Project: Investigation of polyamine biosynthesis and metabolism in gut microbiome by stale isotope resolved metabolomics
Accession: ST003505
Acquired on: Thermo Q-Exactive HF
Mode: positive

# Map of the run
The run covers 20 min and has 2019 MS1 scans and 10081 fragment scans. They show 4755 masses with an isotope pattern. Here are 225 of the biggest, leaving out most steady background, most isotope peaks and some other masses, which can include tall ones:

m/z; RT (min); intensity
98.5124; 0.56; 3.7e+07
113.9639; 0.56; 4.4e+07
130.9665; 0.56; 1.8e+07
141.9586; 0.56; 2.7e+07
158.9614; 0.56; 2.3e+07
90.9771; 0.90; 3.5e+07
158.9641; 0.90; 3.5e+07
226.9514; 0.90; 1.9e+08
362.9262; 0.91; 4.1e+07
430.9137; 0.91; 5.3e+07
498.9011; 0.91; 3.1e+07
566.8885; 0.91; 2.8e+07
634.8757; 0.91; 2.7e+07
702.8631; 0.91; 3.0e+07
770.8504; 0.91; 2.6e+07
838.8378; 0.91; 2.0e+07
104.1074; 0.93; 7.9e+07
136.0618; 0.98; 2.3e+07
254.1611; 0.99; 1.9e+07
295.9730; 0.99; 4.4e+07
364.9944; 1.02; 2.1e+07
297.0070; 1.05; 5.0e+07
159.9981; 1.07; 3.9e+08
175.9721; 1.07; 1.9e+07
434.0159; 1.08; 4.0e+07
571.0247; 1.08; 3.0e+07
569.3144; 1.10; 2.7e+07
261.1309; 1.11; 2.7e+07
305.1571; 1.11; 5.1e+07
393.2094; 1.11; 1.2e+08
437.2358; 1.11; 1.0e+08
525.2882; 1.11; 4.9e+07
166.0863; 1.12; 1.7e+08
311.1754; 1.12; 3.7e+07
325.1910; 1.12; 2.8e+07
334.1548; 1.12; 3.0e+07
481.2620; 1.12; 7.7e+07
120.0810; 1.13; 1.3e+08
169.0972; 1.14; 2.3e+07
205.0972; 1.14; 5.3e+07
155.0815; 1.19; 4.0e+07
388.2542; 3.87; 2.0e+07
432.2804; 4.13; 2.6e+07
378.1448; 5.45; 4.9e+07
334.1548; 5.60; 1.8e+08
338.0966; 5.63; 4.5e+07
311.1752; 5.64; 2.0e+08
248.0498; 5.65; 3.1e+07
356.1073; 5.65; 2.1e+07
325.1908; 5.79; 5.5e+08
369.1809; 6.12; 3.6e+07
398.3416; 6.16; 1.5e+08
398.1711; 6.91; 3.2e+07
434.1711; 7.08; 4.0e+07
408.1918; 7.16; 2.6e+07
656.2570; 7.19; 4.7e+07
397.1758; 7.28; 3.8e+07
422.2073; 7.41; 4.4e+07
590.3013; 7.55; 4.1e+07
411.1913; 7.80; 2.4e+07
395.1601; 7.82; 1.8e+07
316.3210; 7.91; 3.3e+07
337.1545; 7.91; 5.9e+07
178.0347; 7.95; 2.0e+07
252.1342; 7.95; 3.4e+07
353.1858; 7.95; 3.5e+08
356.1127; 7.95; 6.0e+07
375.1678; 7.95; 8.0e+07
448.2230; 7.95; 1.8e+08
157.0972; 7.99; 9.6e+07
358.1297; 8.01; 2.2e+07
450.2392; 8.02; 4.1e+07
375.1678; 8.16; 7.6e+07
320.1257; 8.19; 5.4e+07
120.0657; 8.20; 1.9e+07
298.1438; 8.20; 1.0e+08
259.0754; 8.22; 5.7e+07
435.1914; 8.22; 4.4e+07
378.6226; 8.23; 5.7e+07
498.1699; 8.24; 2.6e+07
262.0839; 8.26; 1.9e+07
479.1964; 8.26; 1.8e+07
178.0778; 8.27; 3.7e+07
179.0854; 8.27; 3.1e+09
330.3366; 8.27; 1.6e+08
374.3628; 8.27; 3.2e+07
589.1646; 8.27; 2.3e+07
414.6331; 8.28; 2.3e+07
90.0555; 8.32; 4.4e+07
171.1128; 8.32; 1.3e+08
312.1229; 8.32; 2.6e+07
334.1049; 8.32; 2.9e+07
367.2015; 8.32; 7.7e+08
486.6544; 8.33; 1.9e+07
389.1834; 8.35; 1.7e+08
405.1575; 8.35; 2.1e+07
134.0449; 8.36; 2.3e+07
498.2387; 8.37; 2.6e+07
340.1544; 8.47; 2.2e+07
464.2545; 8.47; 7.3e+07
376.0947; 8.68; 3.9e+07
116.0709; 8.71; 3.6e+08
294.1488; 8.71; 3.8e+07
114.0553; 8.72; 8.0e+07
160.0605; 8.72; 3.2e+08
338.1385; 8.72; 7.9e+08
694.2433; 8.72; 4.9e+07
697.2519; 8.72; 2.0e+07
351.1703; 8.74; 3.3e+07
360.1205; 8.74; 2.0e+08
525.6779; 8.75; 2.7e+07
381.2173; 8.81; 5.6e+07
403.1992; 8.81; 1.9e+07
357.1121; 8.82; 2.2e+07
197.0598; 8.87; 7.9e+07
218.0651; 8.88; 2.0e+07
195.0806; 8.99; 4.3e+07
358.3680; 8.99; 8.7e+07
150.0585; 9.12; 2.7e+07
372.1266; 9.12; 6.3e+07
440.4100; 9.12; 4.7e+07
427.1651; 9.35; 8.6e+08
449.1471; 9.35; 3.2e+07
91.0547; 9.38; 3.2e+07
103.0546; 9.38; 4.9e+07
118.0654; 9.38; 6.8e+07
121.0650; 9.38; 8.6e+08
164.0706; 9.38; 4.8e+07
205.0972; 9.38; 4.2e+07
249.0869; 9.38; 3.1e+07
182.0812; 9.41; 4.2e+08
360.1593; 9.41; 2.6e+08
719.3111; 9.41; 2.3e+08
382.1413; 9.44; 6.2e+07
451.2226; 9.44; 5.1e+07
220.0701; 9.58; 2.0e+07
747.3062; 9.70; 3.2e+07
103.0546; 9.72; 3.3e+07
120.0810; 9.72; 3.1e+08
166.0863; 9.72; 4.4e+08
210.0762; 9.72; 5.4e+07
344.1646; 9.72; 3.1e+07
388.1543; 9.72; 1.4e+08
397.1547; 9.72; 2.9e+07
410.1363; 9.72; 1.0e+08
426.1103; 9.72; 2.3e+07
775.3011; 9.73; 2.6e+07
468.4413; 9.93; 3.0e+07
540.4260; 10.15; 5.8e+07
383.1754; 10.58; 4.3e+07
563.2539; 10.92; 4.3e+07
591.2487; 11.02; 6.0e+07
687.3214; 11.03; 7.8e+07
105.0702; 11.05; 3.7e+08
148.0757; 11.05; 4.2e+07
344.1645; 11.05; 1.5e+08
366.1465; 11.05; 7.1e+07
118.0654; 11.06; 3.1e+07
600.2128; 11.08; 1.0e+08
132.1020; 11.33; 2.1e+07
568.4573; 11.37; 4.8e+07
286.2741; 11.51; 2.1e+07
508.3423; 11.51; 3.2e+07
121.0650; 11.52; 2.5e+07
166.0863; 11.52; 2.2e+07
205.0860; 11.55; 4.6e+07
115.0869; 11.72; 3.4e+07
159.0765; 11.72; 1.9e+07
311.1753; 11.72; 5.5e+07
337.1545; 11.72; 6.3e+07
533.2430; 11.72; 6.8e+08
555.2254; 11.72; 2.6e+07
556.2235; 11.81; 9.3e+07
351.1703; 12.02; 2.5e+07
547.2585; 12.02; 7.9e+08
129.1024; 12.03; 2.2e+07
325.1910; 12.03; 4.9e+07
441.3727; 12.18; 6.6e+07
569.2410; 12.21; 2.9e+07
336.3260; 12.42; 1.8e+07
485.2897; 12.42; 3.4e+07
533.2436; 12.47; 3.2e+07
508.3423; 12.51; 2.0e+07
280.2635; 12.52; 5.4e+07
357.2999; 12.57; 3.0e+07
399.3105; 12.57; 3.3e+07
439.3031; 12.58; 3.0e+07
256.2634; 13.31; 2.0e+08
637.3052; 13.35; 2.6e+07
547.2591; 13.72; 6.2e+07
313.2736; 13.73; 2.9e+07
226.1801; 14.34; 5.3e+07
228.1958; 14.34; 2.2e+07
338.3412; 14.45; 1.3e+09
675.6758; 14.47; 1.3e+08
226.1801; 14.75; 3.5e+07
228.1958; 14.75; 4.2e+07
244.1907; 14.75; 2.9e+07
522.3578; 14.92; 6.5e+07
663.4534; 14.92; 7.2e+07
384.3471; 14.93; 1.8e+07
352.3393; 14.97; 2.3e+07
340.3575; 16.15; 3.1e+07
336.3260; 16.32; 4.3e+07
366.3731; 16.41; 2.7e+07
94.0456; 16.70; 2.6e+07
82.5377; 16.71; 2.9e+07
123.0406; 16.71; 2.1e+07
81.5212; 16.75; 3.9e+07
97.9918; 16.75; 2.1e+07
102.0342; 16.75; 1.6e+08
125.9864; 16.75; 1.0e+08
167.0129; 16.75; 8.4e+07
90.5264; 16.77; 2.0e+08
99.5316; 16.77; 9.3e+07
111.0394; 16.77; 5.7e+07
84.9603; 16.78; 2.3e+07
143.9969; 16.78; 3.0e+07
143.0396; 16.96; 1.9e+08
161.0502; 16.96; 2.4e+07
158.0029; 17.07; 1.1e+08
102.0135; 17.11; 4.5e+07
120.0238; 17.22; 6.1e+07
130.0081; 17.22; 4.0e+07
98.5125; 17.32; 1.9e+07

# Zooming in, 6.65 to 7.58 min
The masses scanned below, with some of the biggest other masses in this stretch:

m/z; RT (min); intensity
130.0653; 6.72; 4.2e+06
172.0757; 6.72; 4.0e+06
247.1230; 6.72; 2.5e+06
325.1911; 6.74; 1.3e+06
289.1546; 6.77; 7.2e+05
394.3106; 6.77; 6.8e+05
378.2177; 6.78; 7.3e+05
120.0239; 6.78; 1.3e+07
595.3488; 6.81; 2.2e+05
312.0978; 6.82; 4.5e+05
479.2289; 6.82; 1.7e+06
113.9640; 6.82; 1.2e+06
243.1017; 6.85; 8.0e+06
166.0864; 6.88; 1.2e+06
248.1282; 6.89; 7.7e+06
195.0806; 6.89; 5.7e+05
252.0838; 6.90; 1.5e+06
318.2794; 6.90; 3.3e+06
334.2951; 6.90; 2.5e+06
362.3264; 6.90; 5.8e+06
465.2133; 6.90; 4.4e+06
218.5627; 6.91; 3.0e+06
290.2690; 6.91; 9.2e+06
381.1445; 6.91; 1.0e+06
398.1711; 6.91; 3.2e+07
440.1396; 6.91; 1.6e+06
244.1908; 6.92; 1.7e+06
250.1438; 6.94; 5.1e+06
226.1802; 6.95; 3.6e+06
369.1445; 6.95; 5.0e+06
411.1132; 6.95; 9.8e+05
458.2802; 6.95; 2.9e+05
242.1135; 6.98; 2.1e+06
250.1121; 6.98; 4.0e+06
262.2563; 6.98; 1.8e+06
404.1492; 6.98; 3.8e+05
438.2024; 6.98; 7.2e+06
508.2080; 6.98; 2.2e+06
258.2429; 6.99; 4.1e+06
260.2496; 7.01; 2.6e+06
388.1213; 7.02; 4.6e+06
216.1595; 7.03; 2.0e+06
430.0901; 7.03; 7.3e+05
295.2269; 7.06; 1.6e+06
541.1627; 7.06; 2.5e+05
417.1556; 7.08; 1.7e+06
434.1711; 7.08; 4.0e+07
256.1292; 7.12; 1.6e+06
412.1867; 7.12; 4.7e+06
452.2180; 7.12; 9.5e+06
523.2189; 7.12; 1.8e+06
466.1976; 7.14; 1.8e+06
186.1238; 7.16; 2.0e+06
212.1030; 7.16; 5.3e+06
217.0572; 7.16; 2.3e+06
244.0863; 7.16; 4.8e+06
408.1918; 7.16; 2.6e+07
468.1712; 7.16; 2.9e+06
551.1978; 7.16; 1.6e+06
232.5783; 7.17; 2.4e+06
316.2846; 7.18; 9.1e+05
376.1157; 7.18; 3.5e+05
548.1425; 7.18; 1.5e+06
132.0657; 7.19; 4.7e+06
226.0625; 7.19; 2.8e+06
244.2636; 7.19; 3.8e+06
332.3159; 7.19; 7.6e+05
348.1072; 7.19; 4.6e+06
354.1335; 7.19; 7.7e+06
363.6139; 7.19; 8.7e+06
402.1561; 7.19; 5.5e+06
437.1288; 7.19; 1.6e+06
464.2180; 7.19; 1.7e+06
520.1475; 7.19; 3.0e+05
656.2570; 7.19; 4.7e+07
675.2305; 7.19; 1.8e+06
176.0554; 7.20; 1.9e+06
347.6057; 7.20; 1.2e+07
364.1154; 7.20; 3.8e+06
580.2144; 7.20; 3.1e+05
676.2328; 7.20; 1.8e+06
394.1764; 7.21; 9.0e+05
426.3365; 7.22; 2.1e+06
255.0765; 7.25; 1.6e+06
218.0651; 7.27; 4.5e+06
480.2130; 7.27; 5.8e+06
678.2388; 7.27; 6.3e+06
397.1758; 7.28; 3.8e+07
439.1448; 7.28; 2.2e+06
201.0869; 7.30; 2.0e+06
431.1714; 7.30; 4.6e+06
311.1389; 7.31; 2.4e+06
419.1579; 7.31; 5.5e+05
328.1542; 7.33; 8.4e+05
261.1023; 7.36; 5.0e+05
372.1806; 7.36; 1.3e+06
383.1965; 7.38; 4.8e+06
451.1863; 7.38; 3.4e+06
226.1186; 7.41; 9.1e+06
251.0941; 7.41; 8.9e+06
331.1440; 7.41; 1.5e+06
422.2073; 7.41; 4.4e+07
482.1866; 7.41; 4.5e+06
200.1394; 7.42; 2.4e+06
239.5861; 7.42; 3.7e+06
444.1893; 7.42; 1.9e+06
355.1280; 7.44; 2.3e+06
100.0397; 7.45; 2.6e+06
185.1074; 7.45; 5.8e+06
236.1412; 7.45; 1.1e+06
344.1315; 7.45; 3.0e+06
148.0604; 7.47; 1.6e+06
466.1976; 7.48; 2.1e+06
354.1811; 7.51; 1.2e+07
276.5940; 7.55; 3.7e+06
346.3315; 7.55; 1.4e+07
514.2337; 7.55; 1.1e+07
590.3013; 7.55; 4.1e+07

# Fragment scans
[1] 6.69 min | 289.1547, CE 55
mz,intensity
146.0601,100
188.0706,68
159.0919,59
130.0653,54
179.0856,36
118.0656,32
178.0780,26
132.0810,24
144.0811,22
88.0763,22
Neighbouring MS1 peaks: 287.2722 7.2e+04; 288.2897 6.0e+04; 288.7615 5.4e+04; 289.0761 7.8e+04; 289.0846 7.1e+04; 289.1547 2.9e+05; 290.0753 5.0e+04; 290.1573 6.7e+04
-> Ion C16H21N2O3+, likely [M+H]+ of C16H20N2O3; structure open. Estimated probability 0.94.
Possible structures for C16H20N2O3 [M+H]+ (probability): 27% Trp-C5:0, CCCCC(=O)NC(Cc1c[nH]c2ccccc12)C(=O)O | 73% other
Peak assignments: 88.0763 = C4H10NO+ | 118.0656 = C8H8N+ | 130.0653 = C9H8N+ | 132.0810 = C9H10N+ | 144.0811 = C10H10N+ | 146.0601 = C9H8NO+ | 159.0919 = C10H11N2+ | 178.0780 = C14H10+• | 179.0856 = C14H11+ | 188.0706 = C11H10NO2+

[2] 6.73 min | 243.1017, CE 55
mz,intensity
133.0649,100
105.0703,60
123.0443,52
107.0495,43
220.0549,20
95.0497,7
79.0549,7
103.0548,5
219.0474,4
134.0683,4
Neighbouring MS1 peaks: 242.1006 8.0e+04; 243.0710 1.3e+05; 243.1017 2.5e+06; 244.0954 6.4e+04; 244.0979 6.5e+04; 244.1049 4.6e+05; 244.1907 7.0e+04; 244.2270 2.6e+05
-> Ion C15H15O3+, likely [M+H]+ of C15H14O3; structure open. Estimated probability 0.98. Likely class: Isoflavonoids.
Peak assignments: 79.0549 = C6H7+ | 95.0497 = C6H7O+ | 103.0548 = C8H7+ | 105.0703 = C8H9+ | 107.0495 = C7H7O+ | 123.0443 = C7H7O2+ | 133.0649 = C9H9O+

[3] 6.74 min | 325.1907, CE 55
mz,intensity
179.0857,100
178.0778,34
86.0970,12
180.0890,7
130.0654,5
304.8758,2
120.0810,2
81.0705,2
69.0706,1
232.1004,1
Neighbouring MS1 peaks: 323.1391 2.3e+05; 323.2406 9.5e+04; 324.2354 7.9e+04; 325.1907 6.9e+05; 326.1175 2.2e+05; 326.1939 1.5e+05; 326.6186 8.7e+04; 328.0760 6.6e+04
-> The ion is C20H25N2O2+. Estimated probability 1.00.
Peak assignments: 86.0970 = C5H12N+ | 130.0654 = C9H8N+ | 178.0778 = C14H10+• | 179.0857 = C14H11+

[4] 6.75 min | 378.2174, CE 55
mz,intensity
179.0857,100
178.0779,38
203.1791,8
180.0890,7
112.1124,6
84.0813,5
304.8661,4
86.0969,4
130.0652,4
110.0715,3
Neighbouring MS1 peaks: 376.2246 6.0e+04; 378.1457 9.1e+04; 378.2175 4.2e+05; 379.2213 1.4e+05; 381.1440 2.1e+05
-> Formula candidates: C23H28N3O2+, score 0.81. Top candidate: [M+H]+ of C23H27N3O2. If C23H28N3O2+: assigned ions: 179.0857 C14H11+, 112.1124 C7H14N+, 84.0813 C5H10N+.

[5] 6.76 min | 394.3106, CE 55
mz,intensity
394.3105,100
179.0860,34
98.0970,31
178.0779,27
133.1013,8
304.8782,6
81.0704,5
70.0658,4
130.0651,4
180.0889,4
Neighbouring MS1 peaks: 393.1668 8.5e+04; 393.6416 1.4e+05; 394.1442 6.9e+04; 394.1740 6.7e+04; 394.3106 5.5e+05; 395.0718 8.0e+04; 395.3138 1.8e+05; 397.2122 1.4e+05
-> Ion C27H40NO+, likely [M+H]+ of C27H39NO; structure open. Estimated probability 0.78.
Peak assignments: 70.0658 = C4H8N+ | 81.0704 = C6H9+ | 98.0970 = C6H12N+ | 130.0651 = C9H8N+ | 133.1013 = C10H13+ | 178.0779 = C14H10+• | 179.0860 = C14H11+ | 394.3105 = C27H40NO+ precursor

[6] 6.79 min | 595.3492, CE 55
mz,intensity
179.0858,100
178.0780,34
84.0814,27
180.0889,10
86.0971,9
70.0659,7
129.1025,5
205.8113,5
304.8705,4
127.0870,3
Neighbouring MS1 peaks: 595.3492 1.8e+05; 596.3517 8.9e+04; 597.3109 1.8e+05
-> Ion formula probably C33H47N4O6+. Estimated probability 0.73.
Possible structures for C33H46N4O6 [M+H]+ (probability): 34% CC(C)CC(NC(=O)OCC1c2ccccc2-c2ccccc21)C(=O)NC(CC(C)C)C(=O)NC(CCCCN)C(=O)O | 66% other
Peak assignments: 70.0659 = C4H8N+ | 84.0814 = C5H10N+ | 86.0971 = C5H12N+ | 129.1025 = C6H13N2O+ | 178.0780 = C14H10+• | 179.0858 = C14H11+

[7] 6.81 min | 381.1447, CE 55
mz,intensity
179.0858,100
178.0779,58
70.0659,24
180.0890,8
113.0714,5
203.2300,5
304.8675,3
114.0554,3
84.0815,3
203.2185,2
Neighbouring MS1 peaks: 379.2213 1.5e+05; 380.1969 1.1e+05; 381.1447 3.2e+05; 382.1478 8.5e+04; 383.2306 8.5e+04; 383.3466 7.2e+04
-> Ion formula probably C21H21N2O5+. Estimated probability 0.88.
Possible structures for C21H22N2O6 [M+H-H2O]+ (probability): 17% O=C(O)NCCCC(NC(=O)OCC1c2ccccc2-c2ccccc21)C(=O)O (in silico) | 83% other
Peak assignments: 70.0659 = C4H8N+ | 113.0714 = C5H9N2O+ | 178.0779 = C14H10+• | 179.0858 = C14H11+

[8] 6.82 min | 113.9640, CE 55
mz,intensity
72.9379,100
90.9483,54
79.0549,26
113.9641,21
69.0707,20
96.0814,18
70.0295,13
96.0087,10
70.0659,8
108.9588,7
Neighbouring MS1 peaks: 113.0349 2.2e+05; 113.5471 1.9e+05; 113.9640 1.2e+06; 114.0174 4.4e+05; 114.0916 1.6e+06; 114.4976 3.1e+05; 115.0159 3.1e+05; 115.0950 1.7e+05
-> Probably not a sample metabolite as such: iron adduct ion, FeC2H4NO+. Estimated probability 0.97. The spectrum may be mixed.

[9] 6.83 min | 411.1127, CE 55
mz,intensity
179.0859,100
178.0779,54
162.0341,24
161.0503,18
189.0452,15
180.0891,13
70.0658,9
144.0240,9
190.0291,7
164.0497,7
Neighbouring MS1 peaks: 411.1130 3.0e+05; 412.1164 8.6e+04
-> Formula candidates: C20H19N4O4S+, score 0.12. Small ions: 70.0658 C4H8N+.

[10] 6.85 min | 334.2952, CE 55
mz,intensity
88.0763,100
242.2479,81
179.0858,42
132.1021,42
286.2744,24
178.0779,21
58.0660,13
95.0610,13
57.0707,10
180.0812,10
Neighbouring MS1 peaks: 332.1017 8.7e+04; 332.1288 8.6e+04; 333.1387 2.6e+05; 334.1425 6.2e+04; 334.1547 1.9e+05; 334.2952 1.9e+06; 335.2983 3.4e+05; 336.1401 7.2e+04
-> The ion is C18H40NO4+. Estimated probability 0.94.
Peak assignments: 57.0707 = C4H9+ | 58.0660 = C3H8N+ | 88.0763 = C4H10NO+ | 132.1021 = C6H14NO2+ | 242.2479 = C15H32NO+ (C3H8O3 lost) | 286.2744 = C17H36NO2+ (CH4O2 lost)

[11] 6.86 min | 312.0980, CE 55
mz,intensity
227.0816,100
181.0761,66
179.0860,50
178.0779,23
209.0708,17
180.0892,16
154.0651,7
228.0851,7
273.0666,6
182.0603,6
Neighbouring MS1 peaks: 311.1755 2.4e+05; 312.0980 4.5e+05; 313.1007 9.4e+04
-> Ion C16H14N3O4+, likely [M+H]+ of C16H13N3O4; structure open. Estimated probability 0.96.
Possible structures for C16H13N3O4 [M+H]+ (probability): 17% CC(=O)c1nc(C(=O)NCC(=O)O)cc2c1[nH]c1ccccc12 (in silico) | 83% other
Peak assignments: 154.0651 = C11H8N+ | 178.0779 = C14H10+• | 179.0860 = C14H11+ | 181.0761 = C12H9N2+ | 182.0603 = C12H8NO+ | 209.0708 = C13H9N2O+ | 227.0816 = C13H11N2O2+ (C3H3NO2 lost)

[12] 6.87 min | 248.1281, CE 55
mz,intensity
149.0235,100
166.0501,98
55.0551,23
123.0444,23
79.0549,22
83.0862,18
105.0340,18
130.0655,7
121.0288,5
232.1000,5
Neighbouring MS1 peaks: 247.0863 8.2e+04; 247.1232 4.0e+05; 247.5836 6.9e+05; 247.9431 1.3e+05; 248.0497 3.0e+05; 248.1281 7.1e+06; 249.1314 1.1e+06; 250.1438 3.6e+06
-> Ion C14H18NO3+, likely [M+H]+ of C14H17NO3; structure open. Estimated probability 0.98. Likely class: Benzene and substituted derivatives.
Peak assignments: 55.0551 = C4H7+ | 79.0549 = C6H7+ | 83.0862 = C6H11+ | 105.0340 = C7H5O+ | 121.0288 = C7H5O2+ | 123.0444 = C7H7O2+ | 130.0655 = C9H8N+ | 149.0235 = C8H5O3+ (C6H13N lost) | 166.0501 = C8H8NO3+ (C6H10 lost)

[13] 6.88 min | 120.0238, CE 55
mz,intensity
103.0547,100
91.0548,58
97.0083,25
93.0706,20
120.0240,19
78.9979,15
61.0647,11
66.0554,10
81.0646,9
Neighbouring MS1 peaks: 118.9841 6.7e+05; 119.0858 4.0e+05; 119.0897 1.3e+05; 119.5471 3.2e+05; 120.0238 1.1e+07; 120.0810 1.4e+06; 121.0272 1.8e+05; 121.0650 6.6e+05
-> No annotation.

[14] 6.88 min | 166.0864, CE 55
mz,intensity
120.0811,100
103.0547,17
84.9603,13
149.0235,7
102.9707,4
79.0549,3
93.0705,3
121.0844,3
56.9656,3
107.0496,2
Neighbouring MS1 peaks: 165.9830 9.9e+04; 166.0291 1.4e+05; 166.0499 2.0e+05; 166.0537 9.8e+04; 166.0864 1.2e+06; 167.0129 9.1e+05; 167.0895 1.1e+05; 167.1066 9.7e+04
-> Putatively Phenylalanine (C9H11NO2, [M+H]+): C(=O)(O)C(N)Cc1ccccc1.
Peak assignments: 79.0549 = C6H7+ (C3H5NO2 lost) | 93.0705 = C7H9+ (C2H3NO2 lost) | 103.0547 = C8H7+ (CH5NO2 lost) | 107.0496 = C7H7O+ (C2H5NO lost) | 120.0811 = C8H10N+ (CH2O2 lost)

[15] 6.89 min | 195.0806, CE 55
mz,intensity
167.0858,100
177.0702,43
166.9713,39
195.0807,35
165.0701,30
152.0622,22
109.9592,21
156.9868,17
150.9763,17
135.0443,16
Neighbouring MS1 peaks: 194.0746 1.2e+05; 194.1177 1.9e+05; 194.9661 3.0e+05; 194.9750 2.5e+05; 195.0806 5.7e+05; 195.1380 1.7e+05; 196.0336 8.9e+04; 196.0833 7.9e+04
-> The ion is C14H11O+. Estimated probability 0.96.
Peak assignments: 152.0622 = C12H8+• | 165.0701 = C13H9+ (CH2O lost) | 167.0858 = C13H11+ (CO lost) | 177.0702 = C14H9+ (H2O lost) | 195.0807 = C14H11O+ precursor

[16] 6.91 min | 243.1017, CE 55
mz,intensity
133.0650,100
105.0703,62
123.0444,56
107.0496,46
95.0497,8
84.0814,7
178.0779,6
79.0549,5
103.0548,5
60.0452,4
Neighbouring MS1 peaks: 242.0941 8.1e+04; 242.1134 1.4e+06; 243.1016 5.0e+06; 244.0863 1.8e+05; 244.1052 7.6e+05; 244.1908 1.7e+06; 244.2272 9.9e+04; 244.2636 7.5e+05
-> Ion C15H15O3+, likely [M+H]+ of C15H14O3; structure open. Estimated probability 0.98.
Peak assignments: 79.0549 = C6H7+ | 95.0497 = C6H7O+ | 103.0548 = C8H7+ | 105.0703 = C8H9+ | 107.0496 = C7H7O+ | 123.0444 = C7H7O2+ | 133.0650 = C9H9O+

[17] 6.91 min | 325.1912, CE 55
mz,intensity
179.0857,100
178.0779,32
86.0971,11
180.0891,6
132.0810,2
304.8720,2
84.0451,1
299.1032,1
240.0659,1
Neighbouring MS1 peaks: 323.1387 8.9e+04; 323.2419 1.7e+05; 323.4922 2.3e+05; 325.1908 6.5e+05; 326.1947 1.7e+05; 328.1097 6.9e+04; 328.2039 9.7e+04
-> The ion is C20H25N2O2+. Estimated probability 1.00.
Peak assignments: 86.0971 = C5H12N+ | 178.0779 = C14H10+• | 179.0857 = C14H11+

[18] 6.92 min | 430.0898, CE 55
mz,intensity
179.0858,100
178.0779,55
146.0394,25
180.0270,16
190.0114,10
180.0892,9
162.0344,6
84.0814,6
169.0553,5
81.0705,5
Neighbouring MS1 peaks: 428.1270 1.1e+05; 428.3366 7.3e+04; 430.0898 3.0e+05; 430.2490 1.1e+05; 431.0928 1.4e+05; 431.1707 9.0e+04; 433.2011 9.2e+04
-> Small ions: 84.0814 C5H10N+, 81.0705 C6H9+.

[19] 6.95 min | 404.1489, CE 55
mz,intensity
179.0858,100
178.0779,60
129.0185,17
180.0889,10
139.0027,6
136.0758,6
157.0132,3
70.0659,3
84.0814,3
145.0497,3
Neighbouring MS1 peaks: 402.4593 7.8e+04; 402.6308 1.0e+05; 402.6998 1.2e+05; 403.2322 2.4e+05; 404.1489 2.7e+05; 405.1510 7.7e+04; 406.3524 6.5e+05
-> The ion is C24H22NO5+. Estimated probability 1.00.
Peak assignments: 129.0185 = C5H5O4+ | 136.0758 = C8H10NO+ | 178.0779 = C14H10+• | 179.0858 = C14H11+

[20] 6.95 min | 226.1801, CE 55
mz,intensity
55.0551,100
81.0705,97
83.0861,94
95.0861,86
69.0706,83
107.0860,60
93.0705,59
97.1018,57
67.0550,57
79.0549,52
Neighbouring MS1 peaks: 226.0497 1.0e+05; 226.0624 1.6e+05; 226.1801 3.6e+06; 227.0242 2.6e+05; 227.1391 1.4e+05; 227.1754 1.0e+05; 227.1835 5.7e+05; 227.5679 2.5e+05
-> The ion is C13H24NO2+. Estimated probability 1.00.
Peak assignments: 55.0551 = C4H7+ | 67.0550 = C5H7+ | 69.0706 = C5H9+ | 79.0549 = C6H7+ | 81.0705 = C6H9+ | 83.0861 = C6H11+ | 93.0705 = C7H9+ | 95.0861 = C7H11+ | 97.1018 = C7H13+ | 107.0860 = C8H11+

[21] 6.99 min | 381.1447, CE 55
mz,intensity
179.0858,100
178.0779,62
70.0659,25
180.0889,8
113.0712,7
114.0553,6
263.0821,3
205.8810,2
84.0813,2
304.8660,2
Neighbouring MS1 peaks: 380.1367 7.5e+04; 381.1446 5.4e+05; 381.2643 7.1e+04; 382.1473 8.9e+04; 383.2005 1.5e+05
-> Ion formula probably C21H21N2O5+. Estimated probability 0.88. Likely class: Fluorenes.
Possible structures for C21H22N2O6 [M+H-H2O]+ (probability): 17% O=C(O)NCCCC(NC(=O)OCC1c2ccccc2-c2ccccc21)C(=O)O (in silico) | 83% other
Peak assignments: 70.0659 = C4H8N+ | 113.0712 = C5H9N2O+ | 114.0553 = C5H8NO2+ | 178.0779 = C14H10+• | 179.0858 = C14H11+

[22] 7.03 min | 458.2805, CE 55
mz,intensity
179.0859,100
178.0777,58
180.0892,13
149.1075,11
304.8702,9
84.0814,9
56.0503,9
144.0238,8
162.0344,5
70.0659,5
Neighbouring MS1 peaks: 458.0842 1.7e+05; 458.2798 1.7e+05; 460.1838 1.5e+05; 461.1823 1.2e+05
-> Small ions: 149.1075 C9H13N2+, 84.0814 C5H10N+.

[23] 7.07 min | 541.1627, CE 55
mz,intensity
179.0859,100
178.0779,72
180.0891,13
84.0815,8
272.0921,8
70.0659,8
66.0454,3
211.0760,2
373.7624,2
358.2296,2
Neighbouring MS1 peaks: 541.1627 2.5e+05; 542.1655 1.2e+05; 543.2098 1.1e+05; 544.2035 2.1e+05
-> Small ions: 84.0815 C5H10N+.

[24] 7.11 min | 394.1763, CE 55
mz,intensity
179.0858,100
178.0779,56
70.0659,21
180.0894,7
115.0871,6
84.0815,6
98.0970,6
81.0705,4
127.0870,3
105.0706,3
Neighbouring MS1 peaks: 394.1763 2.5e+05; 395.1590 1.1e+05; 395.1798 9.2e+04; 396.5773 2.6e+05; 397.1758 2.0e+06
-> Ion C22H24N3O4+, likely [M+H]+ of C22H23N3O4; structure open. Estimated probability 0.81.
Possible structures (probability): 11% NC(=O)C1CCCN1C(=O)CNC(=O)OCC1c2ccccc2-c2ccccc21 as [M+H]+ (in silico) | 7% CNC(=O)NCCCC(NC(=O)OCC1c2ccccc2-c2ccccc21)C(=O)O as [M+H-H2O]+ | 82% other
Peak assignments: 70.0659 = C4H8N+ | 84.0815 = C5H10N+ | 98.0970 = C6H12N+ | 115.0871 = C5H11N2O+ | 178.0779 = C14H10+• | 179.0858 = C14H11+

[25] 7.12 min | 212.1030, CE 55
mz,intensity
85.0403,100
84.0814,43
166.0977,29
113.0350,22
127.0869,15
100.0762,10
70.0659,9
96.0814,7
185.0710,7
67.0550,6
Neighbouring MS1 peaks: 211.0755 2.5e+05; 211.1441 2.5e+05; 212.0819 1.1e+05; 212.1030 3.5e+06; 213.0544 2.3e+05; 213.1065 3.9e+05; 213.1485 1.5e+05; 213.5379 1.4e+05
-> The ion is C9H14N3O3+. Estimated probability 0.98.
Peak assignments: 67.0550 = C5H7+ | 70.0659 = C4H8N+ | 84.0814 = C5H10N+ | 85.0403 = C3H5N2O+ | 96.0814 = C6H10N+ | 100.0762 = C5H10NO+ | 113.0350 = C4H5N2O2+ (C5H9NO lost) | 127.0869 = C6H11N2O+ (C3H3NO2 lost) | 166.0977 = C8H12N3O+ (CH2O2 lost)

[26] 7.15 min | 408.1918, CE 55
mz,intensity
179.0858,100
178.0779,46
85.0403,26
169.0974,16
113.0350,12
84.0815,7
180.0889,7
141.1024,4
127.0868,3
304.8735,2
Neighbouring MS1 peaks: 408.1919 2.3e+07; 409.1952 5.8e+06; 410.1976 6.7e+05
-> Ion C23H26N3O4+, likely [M+H]+ of C23H25N3O4; structure open. Estimated probability 0.73.
Possible structures for C23H25N3O4 [M+H]+ (probability): 42% O=C1CNC(=O)C(CCCCNC(=O)OCC2c3ccccc3-c3ccccc32)N1 | 58% other
Peak assignments: 84.0815 = C5H10N+ | 85.0403 = C3H5N2O+ | 113.0350 = C4H5N2O2+ | 169.0974 = C8H13N2O2+ | 178.0779 = C14H10+• | 179.0858 = C14H11+

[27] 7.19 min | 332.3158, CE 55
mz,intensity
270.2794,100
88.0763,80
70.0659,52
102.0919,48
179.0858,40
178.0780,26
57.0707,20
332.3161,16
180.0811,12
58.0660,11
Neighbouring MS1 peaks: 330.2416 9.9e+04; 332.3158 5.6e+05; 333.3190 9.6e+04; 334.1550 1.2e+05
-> The ion is C19H42NO3+. Estimated probability 0.94.
Peak assignments: 57.0707 = C4H9+ | 270.2794 = C17H36NO+ (C2H6O2 lost) | 332.3161 = C19H42NO3+ precursor

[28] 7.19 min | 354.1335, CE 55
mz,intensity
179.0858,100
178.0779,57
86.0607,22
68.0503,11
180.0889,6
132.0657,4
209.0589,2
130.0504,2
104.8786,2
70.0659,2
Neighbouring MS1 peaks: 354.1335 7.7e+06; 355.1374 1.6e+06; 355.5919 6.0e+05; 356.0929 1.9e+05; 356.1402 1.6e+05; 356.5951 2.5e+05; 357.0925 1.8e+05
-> The ion is C20H20NO5+. Estimated probability 0.99.
Peak assignments: 68.0503 = C4H6N+ | 86.0607 = C4H8NO+ | 178.0779 = C14H10+• | 179.0858 = C14H11+

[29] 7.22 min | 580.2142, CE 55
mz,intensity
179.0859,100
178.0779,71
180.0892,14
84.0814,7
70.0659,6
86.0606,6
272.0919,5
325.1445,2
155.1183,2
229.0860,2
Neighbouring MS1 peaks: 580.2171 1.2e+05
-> Small ions: 86.0606 C4H8NO+, 84.0814 C5H10N+, 70.0659 C4H8N+.

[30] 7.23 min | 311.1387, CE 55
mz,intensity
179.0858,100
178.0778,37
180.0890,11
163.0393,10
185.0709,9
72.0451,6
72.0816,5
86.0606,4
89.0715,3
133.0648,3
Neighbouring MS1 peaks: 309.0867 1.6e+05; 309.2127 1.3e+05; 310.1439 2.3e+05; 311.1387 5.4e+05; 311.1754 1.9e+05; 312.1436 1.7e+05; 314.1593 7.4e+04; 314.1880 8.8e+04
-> Ion C18H19N2O3+, likely [M+H]+ of C18H18N2O3; structure open. Estimated probability 0.89.
Possible structures (probability): 14% 9H-fluoren-9-ylmethyl N-(3-amino-3-oxopropyl)carbamate, NC(=O)CCNC(=O)OCC1c2ccccc2-c2ccccc21 as [M+H]+ (in silico) | 5% 9H-fluoren-9-ylmethyl 3-oxoazetidine-1-carboxylate, O=C1CN(C(=O)OCC2c3ccccc3-c3ccccc32)C1 as [M+NH4]+ | 81% other
Peak assignments: 72.0451 = C3H6NO+ | 72.0816 = C4H10N+ | 163.0393 = C9H7O3+ | 178.0778 = C14H10+• | 179.0858 = C14H11+ | 185.0709 = C11H9N2O+

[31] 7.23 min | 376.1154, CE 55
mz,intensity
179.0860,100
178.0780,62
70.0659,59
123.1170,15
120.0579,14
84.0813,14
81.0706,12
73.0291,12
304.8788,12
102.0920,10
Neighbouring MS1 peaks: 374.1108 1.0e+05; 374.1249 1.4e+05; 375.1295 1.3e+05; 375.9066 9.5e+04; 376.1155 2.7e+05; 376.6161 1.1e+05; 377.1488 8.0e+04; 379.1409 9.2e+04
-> [M+Na]+ of C20H19NO5; a weak lead is Fmoc-cis-hyp-oh, O=C(O)C1CC(O)CN1C(=O)OCC1c2ccccc2-c2ccccc21 or something close to it. Another ion of the same compound would help confirm this. Estimated probability 0.51.
Peak assignments: 70.0659 = C4H8N+ | 73.0291 = C3H5O2+ | 81.0706 = C6H9+ | 84.0813 = C5H10N+ | 102.0920 = C5H12NO+ | 120.0579 = C8H8O+• | 178.0780 = C14H10+• | 179.0860 = C14H11+

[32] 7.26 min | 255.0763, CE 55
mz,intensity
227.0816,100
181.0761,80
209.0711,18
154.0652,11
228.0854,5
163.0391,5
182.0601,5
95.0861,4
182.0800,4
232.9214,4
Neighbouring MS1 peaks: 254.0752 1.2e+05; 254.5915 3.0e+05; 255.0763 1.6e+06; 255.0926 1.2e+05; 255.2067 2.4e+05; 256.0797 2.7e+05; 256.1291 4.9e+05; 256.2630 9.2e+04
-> Ion C14H11N2O3+, likely [M+H]+ of C14H10N2O3; structure open. Estimated probability 0.97.
Possible structures for C14H10N2O3 [M+H]+ (probability): 15% 9H-Pyrido(3,4-b)indole-3-carboxylic acid, 1-acetyl-, CC(=O)c1nc(C(=O)O)cc2c1[nH]c1ccccc12 | 10% O=C(O)c1cc2c([nH]c3ccccc32)c(C=CO)n1 (in silico) | 75% other
Peak assignments: 154.0652 = C11H8N+ | 163.0391 = C9H7O3+ (C5H4N2 lost) | 181.0761 = C12H9N2+ (C2H2O3 lost) | 182.0601 = C12H8NO+ (C2H3NO2 lost) | 209.0711 = C13H9N2O+ (CH2O2 lost) | 227.0816 = C13H11N2O2+ (CO lost)

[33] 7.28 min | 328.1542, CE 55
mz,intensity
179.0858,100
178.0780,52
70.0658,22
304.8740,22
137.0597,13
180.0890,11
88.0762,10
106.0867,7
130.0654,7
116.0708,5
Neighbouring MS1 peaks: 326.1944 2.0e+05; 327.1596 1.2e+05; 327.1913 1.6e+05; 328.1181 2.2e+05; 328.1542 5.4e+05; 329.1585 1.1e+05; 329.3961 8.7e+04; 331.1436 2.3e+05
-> The ion is C19H22NO4+. Estimated probability 0.99. Likely class: Fluorenes.
Peak assignments: 70.0658 = C4H8N+ | 88.0762 = C4H10NO+ | 106.0867 = C4H12NO2+ | 116.0708 = C5H10NO2+ | 130.0654 = C9H8N+ | 137.0597 = C8H9O2+ | 178.0780 = C14H10+• | 179.0858 = C14H11+

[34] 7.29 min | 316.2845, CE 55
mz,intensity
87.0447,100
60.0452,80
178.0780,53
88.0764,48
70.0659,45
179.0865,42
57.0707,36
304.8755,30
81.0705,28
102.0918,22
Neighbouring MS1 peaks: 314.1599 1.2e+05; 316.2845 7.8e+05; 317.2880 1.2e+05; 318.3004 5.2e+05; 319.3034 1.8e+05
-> The ion is C18H38NO3+. Estimated probability 0.96.
Peak assignments: 57.0707 = C4H9+ | 60.0452 = C2H6NO+ | 70.0659 = C4H8N+ | 81.0705 = C6H9+ | 87.0447 = C4H7O2+ | 88.0764 = C4H10NO+ | 102.0918 = C5H12NO+

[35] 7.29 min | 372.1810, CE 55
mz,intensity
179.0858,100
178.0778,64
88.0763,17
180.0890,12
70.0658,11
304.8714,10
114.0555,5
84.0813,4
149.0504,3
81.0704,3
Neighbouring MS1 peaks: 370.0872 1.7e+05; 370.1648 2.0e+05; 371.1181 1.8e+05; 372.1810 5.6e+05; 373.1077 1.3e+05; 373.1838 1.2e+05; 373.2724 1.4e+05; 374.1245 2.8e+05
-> The ion is C21H26NO5+. Estimated probability 0.94. Likely class: Fluorenes.
Peak assignments: 70.0658 = C4H8N+ | 88.0763 = C4H10NO+ | 114.0555 = C5H8NO2+ | 178.0778 = C14H10+• | 179.0858 = C14H11+

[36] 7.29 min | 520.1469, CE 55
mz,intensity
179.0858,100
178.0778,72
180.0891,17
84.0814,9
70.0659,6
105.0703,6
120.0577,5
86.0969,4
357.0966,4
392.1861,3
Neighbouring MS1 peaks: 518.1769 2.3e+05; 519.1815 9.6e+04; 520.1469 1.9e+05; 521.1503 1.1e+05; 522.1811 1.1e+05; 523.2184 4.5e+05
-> Small ions: 105.0703 C8H9+, 84.0814 C5H10N+.

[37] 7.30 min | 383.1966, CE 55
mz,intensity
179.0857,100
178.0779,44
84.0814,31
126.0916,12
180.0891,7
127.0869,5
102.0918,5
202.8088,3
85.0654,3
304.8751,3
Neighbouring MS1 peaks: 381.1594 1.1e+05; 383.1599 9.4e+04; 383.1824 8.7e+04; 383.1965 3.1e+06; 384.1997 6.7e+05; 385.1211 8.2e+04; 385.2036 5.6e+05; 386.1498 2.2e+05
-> Ion C22H27N2O4+, likely [M+H]+ of C22H26N2O4; structure open. Estimated probability 0.91.
Peak assignments: 84.0814 = C5H10N+ | 102.0918 = C5H12NO+ | 126.0916 = C7H12NO+ | 127.0869 = C6H11N2O+ | 178.0779 = C14H10+• | 179.0857 = C14H11+

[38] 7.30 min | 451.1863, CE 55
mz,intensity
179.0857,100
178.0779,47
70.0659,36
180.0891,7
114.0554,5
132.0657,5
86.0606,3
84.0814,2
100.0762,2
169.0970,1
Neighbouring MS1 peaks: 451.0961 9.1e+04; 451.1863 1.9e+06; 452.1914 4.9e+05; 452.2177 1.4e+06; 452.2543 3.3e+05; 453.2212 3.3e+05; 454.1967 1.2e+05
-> Ion formula probably C25H27N2O6+. Estimated probability 0.84. Likely class: Fluorenes.
Peak assignments: 70.0659 = C4H8N+ | 114.0554 = C5H8NO2+ | 132.0657 = C5H10NO3+ | 178.0779 = C14H10+• | 179.0857 = C14H11+

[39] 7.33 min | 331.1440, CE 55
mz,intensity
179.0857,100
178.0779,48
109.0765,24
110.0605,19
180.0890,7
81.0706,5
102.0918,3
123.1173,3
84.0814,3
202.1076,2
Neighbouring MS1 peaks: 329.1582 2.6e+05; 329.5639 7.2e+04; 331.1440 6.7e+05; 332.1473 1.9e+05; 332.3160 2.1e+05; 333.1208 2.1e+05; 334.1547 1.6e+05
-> Ion C21H19N2O2+, likely [M+H]+ of C21H18N2O2; structure open. Estimated probability 0.95.
Possible structures for C21H18N2O2 [M+H]+ (probability): 48% 9H-fluoren-9-ylmethyl N-(pyridin-2-ylmethyl)carbamate, O=C(NCc1ccccn1)OCC1c2ccccc2-c2ccccc21 | 52% other
Peak assignments: 81.0706 = C6H9+ | 109.0765 = C6H9N2+ | 110.0605 = C6H8NO+ | 178.0779 = C14H10+• | 179.0857 = C14H11+

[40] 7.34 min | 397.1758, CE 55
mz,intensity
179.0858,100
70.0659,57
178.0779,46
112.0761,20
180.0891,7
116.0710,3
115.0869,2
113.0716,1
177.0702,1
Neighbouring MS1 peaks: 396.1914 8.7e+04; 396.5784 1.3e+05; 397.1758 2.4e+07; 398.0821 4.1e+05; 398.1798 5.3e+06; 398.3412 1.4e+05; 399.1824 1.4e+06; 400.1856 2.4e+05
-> [M+H]+ of C22H24N2O5; a weak lead is CC(=O)NCCCC(NC(=O)OCC1c2ccccc2-c2ccccc21)C(=O)O or something close to it. Estimated probability 0.51. Likely class: Fluorenes.
Possible structures for C22H24N2O5 [M+H]+ (probability): 14% CC(=O)NCCCC(NC(=O)OCC1c2ccccc2-c2ccccc21)C(=O)O | 5% CC(=O)NC(CCCNC(=O)OCC1c2ccccc2-c2ccccc21)C(=O)O (in silico) | 81% other
Peak assignments: 70.0659 = C4H8N+ | 112.0761 = C6H10NO+ | 178.0779 = C14H10+• | 179.0858 = C14H11+

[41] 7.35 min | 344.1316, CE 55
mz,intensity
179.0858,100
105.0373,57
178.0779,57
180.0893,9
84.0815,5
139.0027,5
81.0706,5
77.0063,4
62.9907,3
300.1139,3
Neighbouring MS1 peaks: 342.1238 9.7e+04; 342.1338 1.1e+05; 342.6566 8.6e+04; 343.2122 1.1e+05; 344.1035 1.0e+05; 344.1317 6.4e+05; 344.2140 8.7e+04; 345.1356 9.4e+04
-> The ion is C19H22NO3S+. Estimated probability 0.96.
Peak assignments: 77.0063 = C2H5OS+ | 81.0706 = C6H9+ | 84.0815 = C5H10N+ | 105.0373 = C4H9OS+ | 178.0779 = C14H10+• | 179.0858 = C14H11+

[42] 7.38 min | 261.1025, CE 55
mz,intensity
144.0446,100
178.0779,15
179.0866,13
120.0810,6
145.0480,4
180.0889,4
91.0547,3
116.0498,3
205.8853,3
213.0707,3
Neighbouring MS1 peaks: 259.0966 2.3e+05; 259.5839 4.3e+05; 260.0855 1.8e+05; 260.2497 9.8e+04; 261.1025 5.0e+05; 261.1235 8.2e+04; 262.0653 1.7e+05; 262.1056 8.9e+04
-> Ion C17H13N2O+, likely [M+H]+ of C17H12N2O; structure open. Estimated probability 0.92.
Peak assignments: 144.0446 = C9H6NO+ | 178.0779 = C14H10+• | 179.0866 = C14H11+ (C3H2N2O lost)

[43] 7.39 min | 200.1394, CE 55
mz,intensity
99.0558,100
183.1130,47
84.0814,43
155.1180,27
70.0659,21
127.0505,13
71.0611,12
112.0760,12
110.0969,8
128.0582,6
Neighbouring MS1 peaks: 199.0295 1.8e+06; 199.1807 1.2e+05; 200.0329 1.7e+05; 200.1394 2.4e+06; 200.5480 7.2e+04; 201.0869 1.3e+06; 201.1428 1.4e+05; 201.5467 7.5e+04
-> The ion is C9H18N3O2+. Estimated probability 0.99.
Possible structures for C9H17N3O2 [M+H]+ (probability): 27% 3-(4-aminobutyl)-6-methylpiperazine-2,5-dione, CC1NC(=O)C(CCCCN)NC1=O | 73% other
Peak assignments: 70.0659 = C4H8N+ | 71.0611 = C3H7N2+ | 84.0814 = C5H10N+ | 99.0558 = C4H7N2O+ | 110.0969 = C7H12N+ (C2H6N2O2 lost) | 112.0760 = C6H10NO+ (C3H8N2O lost) | 127.0505 = C5H7N2O2+ (C4H11N lost) | 155.1180 = C8H15N2O+ (CH3NO lost) | 183.1130 = C9H15N2O2+ (NH3 lost)

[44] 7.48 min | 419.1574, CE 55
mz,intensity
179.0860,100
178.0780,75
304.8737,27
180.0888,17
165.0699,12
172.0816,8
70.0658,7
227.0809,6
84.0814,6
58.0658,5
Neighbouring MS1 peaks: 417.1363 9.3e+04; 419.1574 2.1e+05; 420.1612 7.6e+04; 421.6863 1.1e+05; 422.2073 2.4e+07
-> Elutes with scan 40, and together they fit one molecule, C22H24N2O5, as [M+H]+ there and [M+Na]+ here. That would make the ion C22H24N2NaO5+.
Peak assignments: 58.0658 = C3H8N+ | 70.0658 = C4H8N+ | 84.0814 = C5H10N+ | 165.0699 = C13H9+ | 178.0780 = C14H10+• | 179.0860 = C14H11+ | 227.0809 = C11H12N2NaO2+

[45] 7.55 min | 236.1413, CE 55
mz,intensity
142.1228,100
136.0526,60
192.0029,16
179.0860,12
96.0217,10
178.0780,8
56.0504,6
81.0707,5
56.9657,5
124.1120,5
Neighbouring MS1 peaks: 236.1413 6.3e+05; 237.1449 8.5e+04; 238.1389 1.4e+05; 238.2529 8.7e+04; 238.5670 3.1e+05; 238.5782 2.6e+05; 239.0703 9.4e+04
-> Small ions: 142.1228 C8H16NO+, 81.0707 C6H9+.

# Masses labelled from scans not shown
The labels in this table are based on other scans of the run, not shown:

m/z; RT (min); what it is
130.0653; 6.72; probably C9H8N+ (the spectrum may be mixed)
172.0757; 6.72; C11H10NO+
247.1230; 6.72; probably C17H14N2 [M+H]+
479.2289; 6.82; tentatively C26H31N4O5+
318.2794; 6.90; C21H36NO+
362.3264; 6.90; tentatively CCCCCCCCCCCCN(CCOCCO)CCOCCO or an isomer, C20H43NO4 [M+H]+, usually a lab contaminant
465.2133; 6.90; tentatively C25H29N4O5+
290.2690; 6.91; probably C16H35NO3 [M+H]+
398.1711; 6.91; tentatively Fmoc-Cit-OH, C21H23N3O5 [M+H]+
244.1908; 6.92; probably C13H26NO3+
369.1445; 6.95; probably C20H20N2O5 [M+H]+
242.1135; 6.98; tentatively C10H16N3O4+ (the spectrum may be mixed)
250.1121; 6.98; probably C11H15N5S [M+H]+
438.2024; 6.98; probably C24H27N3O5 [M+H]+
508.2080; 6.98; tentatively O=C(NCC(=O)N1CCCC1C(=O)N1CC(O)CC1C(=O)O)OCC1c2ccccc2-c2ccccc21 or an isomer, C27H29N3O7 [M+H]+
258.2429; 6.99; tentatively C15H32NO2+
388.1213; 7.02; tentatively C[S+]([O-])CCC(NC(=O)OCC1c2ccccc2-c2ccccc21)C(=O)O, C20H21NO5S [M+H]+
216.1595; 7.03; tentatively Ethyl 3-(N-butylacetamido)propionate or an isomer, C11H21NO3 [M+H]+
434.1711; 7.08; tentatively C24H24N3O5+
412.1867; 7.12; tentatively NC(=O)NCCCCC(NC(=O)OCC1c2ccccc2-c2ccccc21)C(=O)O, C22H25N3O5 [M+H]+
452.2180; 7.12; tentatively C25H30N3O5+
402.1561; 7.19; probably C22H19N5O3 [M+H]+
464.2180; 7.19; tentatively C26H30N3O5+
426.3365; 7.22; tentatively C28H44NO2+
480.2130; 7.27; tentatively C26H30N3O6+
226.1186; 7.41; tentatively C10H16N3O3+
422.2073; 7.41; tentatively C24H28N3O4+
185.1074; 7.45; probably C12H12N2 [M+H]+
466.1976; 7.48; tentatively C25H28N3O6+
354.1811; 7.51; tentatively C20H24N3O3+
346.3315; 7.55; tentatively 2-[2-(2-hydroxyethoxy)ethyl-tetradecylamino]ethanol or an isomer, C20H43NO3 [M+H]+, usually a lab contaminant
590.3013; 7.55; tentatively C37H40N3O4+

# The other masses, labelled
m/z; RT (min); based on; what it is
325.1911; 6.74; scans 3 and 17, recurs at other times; C20H25N2O2+ (perhaps background, or a peak's tail)
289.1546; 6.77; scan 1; probably C16H20N2O3 [M+H]+
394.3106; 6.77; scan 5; probably C27H39NO [M+H]+
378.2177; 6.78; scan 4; unknown
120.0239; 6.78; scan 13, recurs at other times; unknown (perhaps background, or a peak's tail)
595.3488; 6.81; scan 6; tentatively C33H47N4O6+
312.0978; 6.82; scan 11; probably C16H13N3O4 [M+H]+
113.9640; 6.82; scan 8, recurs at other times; probably an iron adduct ion (perhaps background, or a peak's tail)
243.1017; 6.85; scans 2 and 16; probably C15H14O3 [M+H]+
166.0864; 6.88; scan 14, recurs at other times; putatively Phenylalanine, C9H11NO2 [M+H]+ (perhaps background, or a peak's tail)
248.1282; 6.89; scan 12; probably C14H17NO3 [M+H]+
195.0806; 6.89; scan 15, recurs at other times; C14H11O+ (perhaps background, or a peak's tail)
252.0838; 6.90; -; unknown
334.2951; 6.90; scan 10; C18H40NO4+
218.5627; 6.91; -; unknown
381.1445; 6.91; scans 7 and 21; tentatively C21H21N2O5+
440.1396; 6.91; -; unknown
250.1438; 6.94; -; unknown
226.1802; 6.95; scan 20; C13H24NO2+
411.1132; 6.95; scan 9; unknown
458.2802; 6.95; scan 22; unknown
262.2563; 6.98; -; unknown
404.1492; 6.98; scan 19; C24H22NO5+
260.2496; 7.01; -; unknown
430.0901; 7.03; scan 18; unknown
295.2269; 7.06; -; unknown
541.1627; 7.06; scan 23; unknown
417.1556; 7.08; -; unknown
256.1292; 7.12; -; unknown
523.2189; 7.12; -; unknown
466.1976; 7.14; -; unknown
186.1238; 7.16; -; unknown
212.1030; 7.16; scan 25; C9H14N3O3+
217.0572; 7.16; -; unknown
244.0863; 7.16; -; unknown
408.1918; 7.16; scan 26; probably C23H25N3O4 [M+H]+
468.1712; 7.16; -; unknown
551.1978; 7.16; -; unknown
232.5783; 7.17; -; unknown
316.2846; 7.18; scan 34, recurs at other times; C18H38NO3+ (perhaps background, or a peak's tail)
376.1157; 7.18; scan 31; tentatively Fmoc-cis-hyp-oh or an isomer, C20H19NO5 [M+Na]+
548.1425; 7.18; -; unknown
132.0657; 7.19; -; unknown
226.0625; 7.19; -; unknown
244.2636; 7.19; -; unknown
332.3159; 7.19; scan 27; C19H42NO3+
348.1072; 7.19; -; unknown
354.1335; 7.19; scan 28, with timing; probably [M+H]+ of the molecule that gives 376.1157 (tentatively Fmoc-cis-hyp-oh or an isomer)
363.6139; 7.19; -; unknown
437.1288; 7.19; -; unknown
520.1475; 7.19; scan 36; unknown
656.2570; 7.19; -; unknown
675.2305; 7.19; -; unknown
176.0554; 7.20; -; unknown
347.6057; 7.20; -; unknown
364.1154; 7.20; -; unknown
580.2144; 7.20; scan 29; unknown
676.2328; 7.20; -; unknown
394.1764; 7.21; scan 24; probably C22H23N3O4 [M+H]+
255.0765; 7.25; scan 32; probably C14H10N2O3 [M+H]+
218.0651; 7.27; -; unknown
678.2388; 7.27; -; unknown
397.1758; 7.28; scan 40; tentatively CC(=O)NCCCC(NC(=O)OCC1c2ccccc2-c2ccccc21)C(=O)O or an isomer, C22H24N2O5 [M+H]+
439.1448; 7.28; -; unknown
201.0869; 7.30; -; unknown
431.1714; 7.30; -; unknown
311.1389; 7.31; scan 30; probably C18H18N2O3 [M+H]+
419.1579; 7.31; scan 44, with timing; probably [M+Na]+ of the molecule that gives 397.1758 (C22H24N2O5)
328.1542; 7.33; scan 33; C19H22NO4+
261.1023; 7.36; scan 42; probably C17H12N2O [M+H]+
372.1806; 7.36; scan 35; C21H26NO5+
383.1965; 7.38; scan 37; probably C22H26N2O4 [M+H]+
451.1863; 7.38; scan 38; tentatively C25H27N2O6+
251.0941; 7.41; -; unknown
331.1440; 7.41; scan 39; probably C21H18N2O2 [M+H]+
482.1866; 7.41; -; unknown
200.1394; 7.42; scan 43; C9H18N3O2+
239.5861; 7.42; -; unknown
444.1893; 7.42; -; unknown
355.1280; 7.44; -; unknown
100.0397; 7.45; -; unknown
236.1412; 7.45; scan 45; unknown
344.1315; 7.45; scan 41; C19H22NO3S+
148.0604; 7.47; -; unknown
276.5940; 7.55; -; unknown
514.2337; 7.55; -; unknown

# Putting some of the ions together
- At 7.18 min, 2 masses probably come from one molecule, tentatively Fmoc-cis-hyp-oh or an isomer (C20H19NO5): 376.1157 [M+Na]+ and 354.1335 [M+H]+.
- At 7.28 min, 2 masses probably come from one molecule, tentatively CC(=O)NCCCC(NC(=O)OCC1c2ccccc2-c2ccccc21)C(=O)O or an isomer (C22H24N2O5): 397.1758 [M+H]+ and 419.1579 [M+Na]+.